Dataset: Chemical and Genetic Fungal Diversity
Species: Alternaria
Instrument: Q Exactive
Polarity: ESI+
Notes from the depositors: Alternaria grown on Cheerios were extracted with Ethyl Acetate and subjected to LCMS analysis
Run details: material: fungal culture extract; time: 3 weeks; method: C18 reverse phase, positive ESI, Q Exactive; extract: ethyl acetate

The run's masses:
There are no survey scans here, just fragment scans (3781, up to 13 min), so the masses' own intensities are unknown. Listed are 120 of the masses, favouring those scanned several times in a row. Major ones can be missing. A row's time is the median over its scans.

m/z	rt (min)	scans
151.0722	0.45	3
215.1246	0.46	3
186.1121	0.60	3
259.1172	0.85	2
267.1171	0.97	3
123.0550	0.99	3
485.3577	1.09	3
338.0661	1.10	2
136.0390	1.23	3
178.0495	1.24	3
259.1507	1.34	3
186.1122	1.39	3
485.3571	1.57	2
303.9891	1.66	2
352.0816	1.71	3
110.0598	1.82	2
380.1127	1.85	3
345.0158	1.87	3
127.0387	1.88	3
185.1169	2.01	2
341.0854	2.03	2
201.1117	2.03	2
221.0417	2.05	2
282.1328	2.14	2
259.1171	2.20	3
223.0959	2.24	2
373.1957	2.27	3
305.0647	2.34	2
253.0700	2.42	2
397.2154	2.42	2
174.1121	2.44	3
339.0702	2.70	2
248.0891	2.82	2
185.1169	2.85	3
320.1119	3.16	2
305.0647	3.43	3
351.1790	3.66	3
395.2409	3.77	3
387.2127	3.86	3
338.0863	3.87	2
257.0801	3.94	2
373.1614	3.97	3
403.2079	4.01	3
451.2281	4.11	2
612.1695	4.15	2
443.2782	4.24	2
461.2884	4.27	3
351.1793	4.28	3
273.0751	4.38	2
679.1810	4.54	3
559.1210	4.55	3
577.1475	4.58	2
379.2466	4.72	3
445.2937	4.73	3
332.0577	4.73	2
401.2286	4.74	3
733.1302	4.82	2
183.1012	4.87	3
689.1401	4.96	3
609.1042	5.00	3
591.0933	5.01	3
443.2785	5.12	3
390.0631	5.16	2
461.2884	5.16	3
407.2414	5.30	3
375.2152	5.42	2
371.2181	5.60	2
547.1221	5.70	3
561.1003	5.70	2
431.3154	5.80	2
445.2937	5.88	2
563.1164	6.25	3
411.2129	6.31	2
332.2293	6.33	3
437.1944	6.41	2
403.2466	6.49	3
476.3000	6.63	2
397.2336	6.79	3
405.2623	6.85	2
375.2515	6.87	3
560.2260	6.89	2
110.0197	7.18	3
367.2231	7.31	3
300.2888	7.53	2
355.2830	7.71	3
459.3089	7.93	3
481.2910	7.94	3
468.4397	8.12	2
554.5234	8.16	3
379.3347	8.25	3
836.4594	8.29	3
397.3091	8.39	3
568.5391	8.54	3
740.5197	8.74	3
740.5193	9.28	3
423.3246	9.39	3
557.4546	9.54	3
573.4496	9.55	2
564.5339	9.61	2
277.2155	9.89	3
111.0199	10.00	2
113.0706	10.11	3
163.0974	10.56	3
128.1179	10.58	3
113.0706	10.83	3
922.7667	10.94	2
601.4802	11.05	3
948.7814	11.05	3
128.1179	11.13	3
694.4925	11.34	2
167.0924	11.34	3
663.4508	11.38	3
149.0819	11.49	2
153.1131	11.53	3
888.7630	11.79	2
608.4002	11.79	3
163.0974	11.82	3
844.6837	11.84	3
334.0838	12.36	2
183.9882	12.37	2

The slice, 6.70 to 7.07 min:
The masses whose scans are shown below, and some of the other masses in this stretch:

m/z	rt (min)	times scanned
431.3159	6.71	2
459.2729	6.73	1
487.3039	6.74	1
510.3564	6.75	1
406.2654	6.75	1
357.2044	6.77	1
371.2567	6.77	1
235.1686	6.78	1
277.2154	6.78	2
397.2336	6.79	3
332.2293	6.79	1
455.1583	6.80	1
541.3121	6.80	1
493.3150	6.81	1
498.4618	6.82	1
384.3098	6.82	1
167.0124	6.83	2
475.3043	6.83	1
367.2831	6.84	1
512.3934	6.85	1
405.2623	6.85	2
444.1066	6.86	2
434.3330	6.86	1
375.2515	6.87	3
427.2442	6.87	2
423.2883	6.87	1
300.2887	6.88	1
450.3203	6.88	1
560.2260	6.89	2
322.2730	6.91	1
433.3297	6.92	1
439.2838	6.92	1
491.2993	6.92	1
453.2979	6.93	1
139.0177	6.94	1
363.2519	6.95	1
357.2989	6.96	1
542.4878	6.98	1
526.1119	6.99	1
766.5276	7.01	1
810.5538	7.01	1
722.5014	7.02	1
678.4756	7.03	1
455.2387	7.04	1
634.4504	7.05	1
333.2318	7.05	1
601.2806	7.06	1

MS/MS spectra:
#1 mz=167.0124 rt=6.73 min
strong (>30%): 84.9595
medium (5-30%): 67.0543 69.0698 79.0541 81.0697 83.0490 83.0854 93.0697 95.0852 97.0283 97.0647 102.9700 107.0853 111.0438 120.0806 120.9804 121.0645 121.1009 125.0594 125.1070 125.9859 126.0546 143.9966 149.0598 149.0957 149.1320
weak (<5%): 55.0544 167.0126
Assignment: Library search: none. No confident formula. Low-mass fragments fit 83.0490 C5H7O+.

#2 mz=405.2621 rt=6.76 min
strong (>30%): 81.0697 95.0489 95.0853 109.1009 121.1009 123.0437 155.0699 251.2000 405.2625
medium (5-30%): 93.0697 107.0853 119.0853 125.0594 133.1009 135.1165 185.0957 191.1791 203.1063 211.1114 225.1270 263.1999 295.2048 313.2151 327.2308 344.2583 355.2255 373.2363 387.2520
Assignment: Likely formula C24H36O5 ([M+H]+, ion C24H37O5+). Estimated probability 0.80. Likely class: Prenol lipids.
Assigned peaks:
- 405.2625 = precursor
- 387.2520 = C24H35O4+ (H2O lost)
- 373.2363 = C23H33O4+ (CH4O lost)
- 355.2255 = C23H31O3+
- 327.2308 = C22H31O2+ (C2H6O3 lost)
- 313.2151 = C21H29O2+ (C3H8O3 lost)
- 295.2048 = C21H27O+
- 263.1999 = C17H27O2+
- 251.2000 = C16H27O2+
- 211.1114 = C15H15O+
- 203.1063 = C13H15O2+
- 191.1791 = C14H23+
- 185.0957 = C13H13O+
- 155.0699 = C8H11O3+
- 135.1165 = C10H15+
- 133.1009 = C10H13+
- 125.0594 = C7H9O2+
- 123.0437 = C7H7O2+
- 119.0853 = C9H11+
- 109.1009 = C8H13+
- 107.0853 = C8H11+
- 95.0853 = C7H11+
- 95.0489 = C6H7O+
- 93.0697 = C7H9+
- 81.0697 = C6H9+

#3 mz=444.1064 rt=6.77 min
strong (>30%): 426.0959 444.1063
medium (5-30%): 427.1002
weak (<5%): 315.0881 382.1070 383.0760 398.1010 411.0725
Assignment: Likely formula C25H17NO7 ([M+H]+, ion C25H18NO7+). Estimated probability 0.74.
Assigned peaks:
- 444.1063 = precursor
- 426.0959 = C25H16NO6+ (H2O lost)
- 398.1010 = C24H16NO5+ (CH2O2 lost)
Ranked candidates for C25H17NO7 [M+H]+:
- 35% COc1ccc2c3c(n(-c4ccc(O)c(C(=O)O)c4)c(=O)c2c1OC)-c1ccccc1C3=O
- 65% something else

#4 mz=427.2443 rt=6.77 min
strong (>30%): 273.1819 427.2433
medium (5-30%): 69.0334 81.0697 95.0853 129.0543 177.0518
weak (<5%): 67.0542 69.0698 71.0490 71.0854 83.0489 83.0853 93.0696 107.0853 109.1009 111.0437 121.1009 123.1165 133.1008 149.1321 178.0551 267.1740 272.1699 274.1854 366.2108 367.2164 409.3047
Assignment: Comes out with scan 2, and together they fit one molecule, C24H36O5, as [M+H]+ there and [M+Na]+ here. That would make the ion C24H36NaO5+.
Assigned peaks:
- 427.2433 = precursor
- 273.1819 = C16H26NaO2+
- 267.1740 = C19H23O+
- 177.0518 = C8H10NaO3+
- 149.1321 = C11H17+
- 133.1008 = C10H13+
- 129.0543 = C6H9O3+
- 123.1165 = C9H15+
- 111.0437 = C6H7O2+
- 109.1009 = C8H13+
- 107.0853 = C8H11+
- 95.0853 = C7H11+
- 93.0696 = C7H9+
- 83.0853 = C6H11+
- 83.0489 = C5H7O+
- 81.0697 = C6H9+
- 71.0854 = C5H11+
- 71.0490 = C4H7O+
- 69.0698 = C5H9+
- 69.0334 = C4H5O+
- 67.0542 = C5H7+

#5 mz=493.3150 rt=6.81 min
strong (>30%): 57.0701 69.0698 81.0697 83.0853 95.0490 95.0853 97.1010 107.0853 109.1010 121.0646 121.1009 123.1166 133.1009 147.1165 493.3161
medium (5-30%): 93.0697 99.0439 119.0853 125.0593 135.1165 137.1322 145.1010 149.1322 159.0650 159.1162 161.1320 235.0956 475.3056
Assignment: Ion formula C28H45O7+; adduct and structure open. Estimated probability 0.97.
Assigned peaks:
- 493.3161 = precursor
- 475.3056 = C28H43O6+ (H2O lost)
- 235.0956 = C13H15O4+
- 161.1320 = C12H17+
- 159.1162 = C12H15+
- 159.0650 = C7H11O4+
- 149.1322 = C11H17+
- 147.1165 = C11H15+
- 145.1010 = C11H13+
- 137.1322 = C10H17+
- 135.1165 = C10H15+
- 133.1009 = C10H13+
- 125.0593 = C7H9O2+
- 123.1166 = C9H15+
- 121.0646 = C8H9O+
- 119.0853 = C9H11+
- 109.1010 = C8H13+
- 107.0853 = C8H11+
- 99.0439 = C5H7O2+
- 97.1010 = C7H13+
- 95.0853 = C7H11+
- 95.0490 = C6H7O+
- 93.0697 = C7H9+
- 83.0853 = C6H11+
- 81.0697 = C6H9+
- 69.0698 = C5H9+
- 57.0701 = C4H9+

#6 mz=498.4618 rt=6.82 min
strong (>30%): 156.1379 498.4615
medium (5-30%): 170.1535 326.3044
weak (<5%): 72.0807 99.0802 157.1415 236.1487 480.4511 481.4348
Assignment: Likely formula C29H59N3O3 ([M+H]+, ion C29H60N3O3+). Estimated probability 0.73.
Assigned peaks:
- 498.4615 = precursor
- 326.3044 = C20H40NO2+
- 170.1535 = C10H20NO+
- 156.1379 = C9H18NO+

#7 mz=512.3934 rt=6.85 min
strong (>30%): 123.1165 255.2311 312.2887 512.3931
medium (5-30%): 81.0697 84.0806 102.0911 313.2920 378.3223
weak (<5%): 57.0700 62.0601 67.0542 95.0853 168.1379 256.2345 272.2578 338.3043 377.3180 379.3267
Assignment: Likely formula C29H53NO6 ([M+H]+, ion C29H54NO6+). Estimated probability 0.76.
Assigned peaks:
- 512.3931 = precursor
- 338.3043 = C21H40NO2+
- 312.2887 = C19H38NO2+
- 255.2311 = C16H31O2+
- 123.1165 = C9H15+
- 102.0911 = C5H12NO+
- 84.0806 = C5H10N+
- 81.0697 = C6H9+
Ranked candidates for C29H53NO6 [M+H]+:
- 17% CCCCCCCCCCCCCC(=O)OCCN1C(C)(C)CC(OC(=O)CCC(=O)O)CC1(C)C (in silico)
- 83% something else

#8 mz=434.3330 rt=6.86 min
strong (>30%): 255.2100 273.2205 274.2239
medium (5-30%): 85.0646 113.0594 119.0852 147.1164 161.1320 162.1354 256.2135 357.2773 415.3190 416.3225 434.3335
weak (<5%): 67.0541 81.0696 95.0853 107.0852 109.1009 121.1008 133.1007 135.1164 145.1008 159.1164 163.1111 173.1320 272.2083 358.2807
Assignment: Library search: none. No confident formula. Low-mass fragments fit 161.1320 C12H17+, 147.1164 C11H15+, 119.0852 C9H11+, 113.0594 C6H9O2+, 85.0646 C5H9O+.

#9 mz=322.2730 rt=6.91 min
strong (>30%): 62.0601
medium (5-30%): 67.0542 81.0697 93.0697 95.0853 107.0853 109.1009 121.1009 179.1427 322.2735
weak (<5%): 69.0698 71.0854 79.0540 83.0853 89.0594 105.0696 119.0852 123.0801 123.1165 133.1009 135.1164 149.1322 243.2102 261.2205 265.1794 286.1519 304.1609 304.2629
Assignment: A weak lead: NAE 18:3, C20H35NO2, [M+H]+. Estimated probability 0.97.
Assigned peaks:
- 322.2735 = precursor
- 261.2205 = C18H29O+ (C2H7NO lost)
- 179.1427 = C12H19O+
- 135.1164 = C10H15+
- 109.1009 = C8H13+
- 107.0853 = C8H11+
- 95.0853 = C7H11+
- 93.0697 = C7H9+
- 81.0697 = C6H9+
- 79.0540 = C6H7+
- 69.0698 = C5H9+
- 67.0542 = C5H7+
- 62.0601 = C2H8NO+

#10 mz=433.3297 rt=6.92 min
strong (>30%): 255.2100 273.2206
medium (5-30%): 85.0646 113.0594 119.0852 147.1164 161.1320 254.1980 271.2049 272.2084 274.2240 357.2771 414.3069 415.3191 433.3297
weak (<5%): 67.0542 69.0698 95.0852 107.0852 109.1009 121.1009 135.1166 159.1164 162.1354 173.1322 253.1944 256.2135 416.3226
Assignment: [M+H]+ of C27H44O4; a weak lead is Barbourgenin, CC1C2C(CC3C4CCC5CC(O)CCC5(C)C4CCC32C)OC12CCC(CO)CO2 or something close to it. Estimated probability 0.51.
Assigned peaks:
- 433.3297 = precursor
- 415.3191 = C27H43O3+ (H2O lost)
- 357.2771 = C24H37O2+ (C3H8O2 lost)
- 273.2206 = C19H29O+
- 271.2049 = C19H27O+
- 255.2100 = C19H27+
- 161.1320 = C12H17+
- 159.1164 = C12H15+
- 147.1164 = C11H15+
- 119.0852 = C9H11+
- 113.0594 = C6H9O2+
- 85.0646 = C5H9O+

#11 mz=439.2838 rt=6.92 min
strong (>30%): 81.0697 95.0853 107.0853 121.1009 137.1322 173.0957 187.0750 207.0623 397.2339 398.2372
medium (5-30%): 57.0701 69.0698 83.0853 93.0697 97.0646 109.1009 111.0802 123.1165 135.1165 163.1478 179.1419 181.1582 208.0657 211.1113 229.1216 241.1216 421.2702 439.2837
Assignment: Likely formula C28H38O4 ([M+H]+, ion C28H39O4+). A better scan would help confirm this. Estimated probability 0.78.
Assigned peaks:
- 439.2837 = precursor
- 241.1216 = C16H17O2+
- 229.1216 = C15H17O2+
- 211.1113 = C15H15O+
- 187.0750 = C12H11O2+
- 181.1582 = C12H21O+
- 179.1419 = C12H19O+
- 173.0957 = C12H13O+
- 163.1478 = C12H19+
- 137.1322 = C10H17+
- 135.1165 = C10H15+
- 123.1165 = C9H15+
- 111.0802 = C7H11O+
- 109.1009 = C8H13+
- 107.0853 = C8H11+
- 97.0646 = C6H9O+
- 95.0853 = C7H11+
- 93.0697 = C7H9+
- 83.0853 = C6H11+
- 81.0697 = C6H9+
- 69.0698 = C5H9+
- 57.0701 = C4H9+

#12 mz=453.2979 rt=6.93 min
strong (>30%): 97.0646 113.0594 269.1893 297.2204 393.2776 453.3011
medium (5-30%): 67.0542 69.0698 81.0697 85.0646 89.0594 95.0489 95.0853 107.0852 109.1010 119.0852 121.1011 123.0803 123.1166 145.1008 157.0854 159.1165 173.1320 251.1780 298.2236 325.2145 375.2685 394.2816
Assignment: Tentative composition C29H41O4+. A better scan would help confirm this. Estimated probability 0.73.
Assigned peaks:
- 453.3011 = precursor
- 393.2776 = C27H37O2+ (C2H4O2 lost)
- 375.2685 = C27H35O+ (C2H6O3 lost)
- 325.2145 = C22H29O2+
- 297.2204 = C21H29O+
- 269.1893 = C19H25O+
- 251.1780 = C19H23+
- 173.1320 = C13H17+
- 159.1165 = C12H15+
- 157.0854 = C8H13O3+
- 145.1008 = C11H13+
- 123.1166 = C9H15+
- 123.0803 = C8H11O+
- 119.0852 = C9H11+
- 113.0594 = C6H9O2+
- 109.1010 = C8H13+
- 107.0852 = C8H11+
- 97.0646 = C6H9O+
- 95.0853 = C7H11+
- 95.0489 = C6H7O+
- 85.0646 = C5H9O+
- 81.0697 = C6H9+
- 69.0698 = C5H9+
- 67.0542 = C5H7+

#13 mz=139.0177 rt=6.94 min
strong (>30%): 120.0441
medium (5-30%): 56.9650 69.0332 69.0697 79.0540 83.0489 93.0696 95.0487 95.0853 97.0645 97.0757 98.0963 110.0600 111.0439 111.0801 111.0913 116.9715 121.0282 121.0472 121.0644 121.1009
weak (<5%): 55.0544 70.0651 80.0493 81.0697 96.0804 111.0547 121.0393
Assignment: Probably not a sample metabolite as such: calcium adduct ion, CaC4H7N2O+. A better scan would help confirm this. Estimated probability 0.77.

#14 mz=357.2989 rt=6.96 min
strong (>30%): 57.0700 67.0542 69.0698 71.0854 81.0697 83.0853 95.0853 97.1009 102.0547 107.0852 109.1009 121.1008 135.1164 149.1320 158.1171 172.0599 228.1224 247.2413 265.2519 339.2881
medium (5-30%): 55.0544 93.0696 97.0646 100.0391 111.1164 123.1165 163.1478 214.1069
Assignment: Ion formula C21H41O4+; adduct and structure open. Estimated probability 1.00. Likely class: Glycerolipids.
Assigned peaks:
- 339.2881 = C21H39O3+ (H2O lost)
- 265.2519 = C18H33O+ (C3H8O3 lost)
- 247.2413 = C18H31+
- 163.1478 = C12H19+
- 149.1320 = C11H17+
- 135.1164 = C10H15+
- 123.1165 = C9H15+
- 111.1164 = C8H15+
- 109.1009 = C8H13+
- 107.0852 = C8H11+
- 97.1009 = C7H13+
- 97.0646 = C6H9O+
- 95.0853 = C7H11+
- 93.0696 = C7H9+
- 83.0853 = C6H11+
- 81.0697 = C6H9+
- 71.0854 = C5H11+
- 69.0698 = C5H9+
- 67.0542 = C5H7+
- 57.0700 = C4H9+
- 55.0544 = C4H7+

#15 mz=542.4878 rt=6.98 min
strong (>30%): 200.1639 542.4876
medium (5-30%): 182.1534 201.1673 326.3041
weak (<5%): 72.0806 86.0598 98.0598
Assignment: Tentative composition C31H64N3O4+. Estimated probability 0.58.
Assigned peaks:
- 542.4876 = precursor
- 326.3041 = C20H40NO2+
- 200.1639 = C11H22NO2+
- 182.1534 = C11H20NO+

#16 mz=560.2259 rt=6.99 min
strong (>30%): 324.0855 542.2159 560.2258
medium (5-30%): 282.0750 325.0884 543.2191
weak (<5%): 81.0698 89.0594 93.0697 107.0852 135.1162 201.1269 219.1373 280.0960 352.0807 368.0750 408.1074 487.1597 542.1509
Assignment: Ion C32H34NO8+; neutral C32H33NO8, RDBE 17; structure open.
Assigned peaks:
- 560.2258 = precursor
- 542.2159 = C32H32NO7+ (H2O lost)
- 368.0750 = C19H14NO7+
- 324.0855 = C18H14NO5+
- 282.0750 = C16H12NO4+
- 280.0960 = C17H14NO3+

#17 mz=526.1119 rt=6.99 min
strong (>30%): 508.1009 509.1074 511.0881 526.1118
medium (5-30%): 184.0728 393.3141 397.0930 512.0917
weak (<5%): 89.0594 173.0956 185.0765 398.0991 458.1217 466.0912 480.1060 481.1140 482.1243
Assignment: Likely formula C29H19NO9 ([M+H]+, ion C29H20NO9+). Estimated probability 0.86.
Assigned peaks:
- 526.1118 = precursor
- 511.0881 = C28H17NO9+•
- 508.1009 = C29H18NO8+ (H2O lost)
- 397.0930 = C24H15NO5+•

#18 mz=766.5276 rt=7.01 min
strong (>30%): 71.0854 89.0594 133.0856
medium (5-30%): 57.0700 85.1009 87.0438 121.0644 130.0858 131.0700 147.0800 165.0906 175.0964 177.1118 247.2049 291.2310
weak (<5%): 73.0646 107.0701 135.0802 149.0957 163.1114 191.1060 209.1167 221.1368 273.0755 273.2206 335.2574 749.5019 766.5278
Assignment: [M+NH4]+ of C39H72O13; a weak lead is CCCCCCCCCc1ccc(OCCOCCOCCOCCOCCOCCOCCOCCOCCOCCOCCOCCO)cc1 or something close to it. Estimated probability 0.52.
Assigned peaks:
- 766.5278 = precursor
- 335.2574 = C21H35O3+
- 291.2310 = C19H31O2+
- 247.2049 = C17H27O+
- 177.1118 = C8H17O4+
- 175.0964 = C8H15O4+
- 165.0906 = C10H13O2+
- 149.0957 = C10H13O+
- 147.0800 = C10H11O+
- 133.0856 = C6H13O3+
- 131.0700 = C6H11O3+
- 121.0644 = C8H9O+
- 89.0594 = C4H9O2+
- 87.0438 = C4H7O2+
- 85.1009 = C6H13+
- 71.0854 = C5H11+
- 57.0700 = C4H9+
Ranked candidates for C39H72O13 [M+NH4]+:
- 33% CCCCCCCCCc1ccc(OCCOCCOCCOCCOCCOCCOCCOCCOCCOCCOCCOCCO)cc1
- 4% CCCCCCC(C)(C)c1ccc(OCCOCCOCCOCCOCCOCCOCCOCCOCCOCCOCCOCCO)cc1
- 63% something else

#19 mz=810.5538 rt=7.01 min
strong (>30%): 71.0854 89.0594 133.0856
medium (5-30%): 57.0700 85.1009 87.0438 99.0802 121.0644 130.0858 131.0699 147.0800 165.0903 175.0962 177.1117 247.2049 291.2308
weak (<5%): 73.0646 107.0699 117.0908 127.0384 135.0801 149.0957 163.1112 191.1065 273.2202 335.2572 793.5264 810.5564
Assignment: [M+NH4]+ of C41H76O14; a weak lead is CCCCCCCCCc1ccc(OCCOCCOCCOCCOCCOCCOCCOCCOCCOCCOCCOCCOCCO)cc1 or something close to it. Estimated probability 0.52.
Assigned peaks:
- 810.5564 = precursor
- 291.2308 = C19H31O2+
- 247.2049 = C17H27O+
- 177.1117 = C8H17O4+
- 175.0962 = C8H15O4+
- 165.0903 = C10H13O2+
- 149.0957 = C10H13O+
- 147.0800 = C10H11O+
- 133.0856 = C6H13O3+
- 131.0699 = C6H11O3+
- 121.0644 = C8H9O+
- 99.0802 = C6H11O+
- 89.0594 = C4H9O2+
- 87.0438 = C4H7O2+
- 85.1009 = C6H13+
- 71.0854 = C5H11+
- 57.0700 = C4H9+
Ranked candidates for C41H76O14 [M+NH4]+:
- 23% CCCCCCCCCc1ccc(OCCOCCOCCOCCOCCOCCOCCOCCOCCOCCOCCOCCOCCO)cc1
- 5% CCCCCCC(C)(C)c1ccc(OCCOCCOCCOCCOCCOCCOCCOCCOCCOCCOCCOCCOCCO)cc1
- 5% CCC(C)CCC(CC)c1ccc(OCCOCCOCCOCCOCCOCCOCCOCCOCCOCCOCCOCCOCCO)cc1
- 3% CCCCCC(C)(CC)c1ccc(OCCOCCOCCOCCOCCOCCOCCOCCOCCOCCOCCOCCOCCO)cc1
- 64% something else

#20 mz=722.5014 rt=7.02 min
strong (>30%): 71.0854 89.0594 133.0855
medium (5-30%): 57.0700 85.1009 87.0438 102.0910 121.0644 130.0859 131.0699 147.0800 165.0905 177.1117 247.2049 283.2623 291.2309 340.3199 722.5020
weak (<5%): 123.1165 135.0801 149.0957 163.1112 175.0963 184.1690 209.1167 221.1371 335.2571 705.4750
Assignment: [M+NH4]+ of C37H68O12; a weak lead is CCCCCCCCCc1ccc(OCCOCCOCCOCCOCCOCCOCCOCCOCCOCCOCCO)cc1 or something close to it. Estimated probability 0.52. Likely class: Phenol ethers.
Assigned peaks:
- 722.5020 = precursor
- 705.4750 = C37H69O12+ (NH3 lost)
- 340.3199 = C21H42NO2+
- 335.2571 = C21H35O3+
- 291.2309 = C19H31O2+
- 283.2623 = C18H35O2+
- 247.2049 = C17H27O+
- 177.1117 = C8H17O4+
- 175.0963 = C8H15O4+
- 165.0905 = C10H13O2+
- 149.0957 = C10H13O+
- 147.0800 = C10H11O+
- 133.0855 = C6H13O3+
- 131.0699 = C6H11O3+
- 121.0644 = C8H9O+
- 89.0594 = C4H9O2+
- 87.0438 = C4H7O2+
- 85.1009 = C6H13+
- 71.0854 = C5H11+
- 57.0700 = C4H9+
Ranked candidates for C37H68O12 [M+NH4]+:
- 37% CCCCCCCCCc1ccc(OCCOCCOCCOCCOCCOCCOCCOCCOCCOCCOCCO)cc1
- 11% CCCCCCC(C)(C)c1ccc(OCCOCCOCCOCCOCCOCCOCCOCCOCCOCCOCCO)cc1
- 6% CCC(C)CCC(CC)c1ccc(OCCOCCOCCOCCOCCOCCOCCOCCOCCOCCOCCO)cc1
- 46% something else

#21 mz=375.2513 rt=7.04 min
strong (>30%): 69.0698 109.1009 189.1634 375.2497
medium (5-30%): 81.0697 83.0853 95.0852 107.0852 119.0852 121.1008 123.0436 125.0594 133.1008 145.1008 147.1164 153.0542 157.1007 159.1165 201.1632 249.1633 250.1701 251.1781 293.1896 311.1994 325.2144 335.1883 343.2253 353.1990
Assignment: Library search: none. Ranked ion formulas (unconfirmed): C23H35O4+ 0.19. Neutral losses: CH4O to 343.2253. Low-mass fragments fit 159.1165 C12H15+, 157.1007 C12H13+, 153.0542 C8H9O3+, 147.1164 C11H15+, 145.1008 C11H13+, 133.1008 C10H13+, 125.0594 C7H9O2+, 123.0436 C7H7O2+, 119.0852 C9H11+, 109.1009 C8H13+, 107.0852 C8H11+, 95.0852 C7H11+, 83.0853 C6H11+, 81.0697 C6H9+, 69.0698 C5H9+.

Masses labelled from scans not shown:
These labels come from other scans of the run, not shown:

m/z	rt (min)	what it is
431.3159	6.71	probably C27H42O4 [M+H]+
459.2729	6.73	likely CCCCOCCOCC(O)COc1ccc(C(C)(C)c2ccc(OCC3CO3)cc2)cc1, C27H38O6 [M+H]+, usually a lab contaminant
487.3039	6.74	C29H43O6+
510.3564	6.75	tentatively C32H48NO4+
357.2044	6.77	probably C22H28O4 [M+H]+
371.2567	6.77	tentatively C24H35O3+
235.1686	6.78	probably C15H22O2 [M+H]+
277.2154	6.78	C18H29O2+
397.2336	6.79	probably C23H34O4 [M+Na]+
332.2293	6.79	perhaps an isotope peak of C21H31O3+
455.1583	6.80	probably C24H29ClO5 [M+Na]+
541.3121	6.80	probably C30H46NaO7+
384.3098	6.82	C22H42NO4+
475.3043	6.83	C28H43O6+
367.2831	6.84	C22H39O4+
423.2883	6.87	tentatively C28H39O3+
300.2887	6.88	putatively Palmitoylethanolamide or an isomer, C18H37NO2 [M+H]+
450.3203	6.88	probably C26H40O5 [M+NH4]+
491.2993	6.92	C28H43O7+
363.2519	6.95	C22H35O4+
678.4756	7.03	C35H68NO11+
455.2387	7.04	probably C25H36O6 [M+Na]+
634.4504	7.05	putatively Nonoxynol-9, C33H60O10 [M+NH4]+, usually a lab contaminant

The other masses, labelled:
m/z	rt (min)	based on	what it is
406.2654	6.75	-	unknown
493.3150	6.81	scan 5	C28H45O7+
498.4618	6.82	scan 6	probably C29H59N3O3 [M+H]+
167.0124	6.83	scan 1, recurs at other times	unknown (perhaps background, or a peak's tail)
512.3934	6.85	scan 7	probably C29H53NO6 [M+H]+
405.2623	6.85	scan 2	probably C24H36O5 [M+H]+
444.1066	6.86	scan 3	probably C25H17NO7 [M+H]+
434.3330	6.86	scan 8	unknown
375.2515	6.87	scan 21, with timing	probably [M+H]+ of the molecule that gives 397.2336 (C23H34O4)
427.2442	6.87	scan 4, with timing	probably [M+Na]+ of the molecule that gives 405.2623 (C24H36O5)
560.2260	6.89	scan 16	C32H34NO8+
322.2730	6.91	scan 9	tentatively NAE 18:3, C20H35NO2 [M+H]+
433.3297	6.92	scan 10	tentatively Barbourgenin or an isomer, C27H44O4 [M+H]+
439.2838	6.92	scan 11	probably C28H38O4 [M+H]+
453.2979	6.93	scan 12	tentatively C29H41O4+
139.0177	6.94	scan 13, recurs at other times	probably a calcium adduct ion (perhaps background, or a peak's tail)
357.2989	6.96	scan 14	C21H41O4+
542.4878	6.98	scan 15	tentatively C31H64N3O4+
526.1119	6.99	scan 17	probably C29H19NO9 [M+H]+
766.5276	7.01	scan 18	tentatively CCCCCCCCCc1ccc(OCCOCCOCCOCCOCCOCCOCCOCCOCCOCCOCCOCCO)cc1 or an isomer, C39H72O13 [M+NH4]+, usually a lab contaminant
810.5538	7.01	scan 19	tentatively CCCCCCCCCc1ccc(OCCOCCOCCOCCOCCOCCOCCOCCOCCOCCOCCOCCOCCO)cc1 or an isomer, C41H76O14 [M+NH4]+, usually a lab contaminant
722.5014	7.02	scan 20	tentatively CCCCCCCCCc1ccc(OCCOCCOCCOCCOCCOCCOCCOCCOCCOCCOCCO)cc1 or an isomer, C37H68O12 [M+NH4]+, usually a lab contaminant
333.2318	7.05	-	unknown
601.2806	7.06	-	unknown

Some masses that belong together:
- At 6.79 min, 2 masses probably come from one molecule, C23H34O4: 397.2336 [M+Na]+ and 375.2515 [M+H]+.
- At 6.85 min, 2 masses probably come from one molecule, C24H36O5: 405.2623 [M+H]+ and 427.2442 [M+Na]+.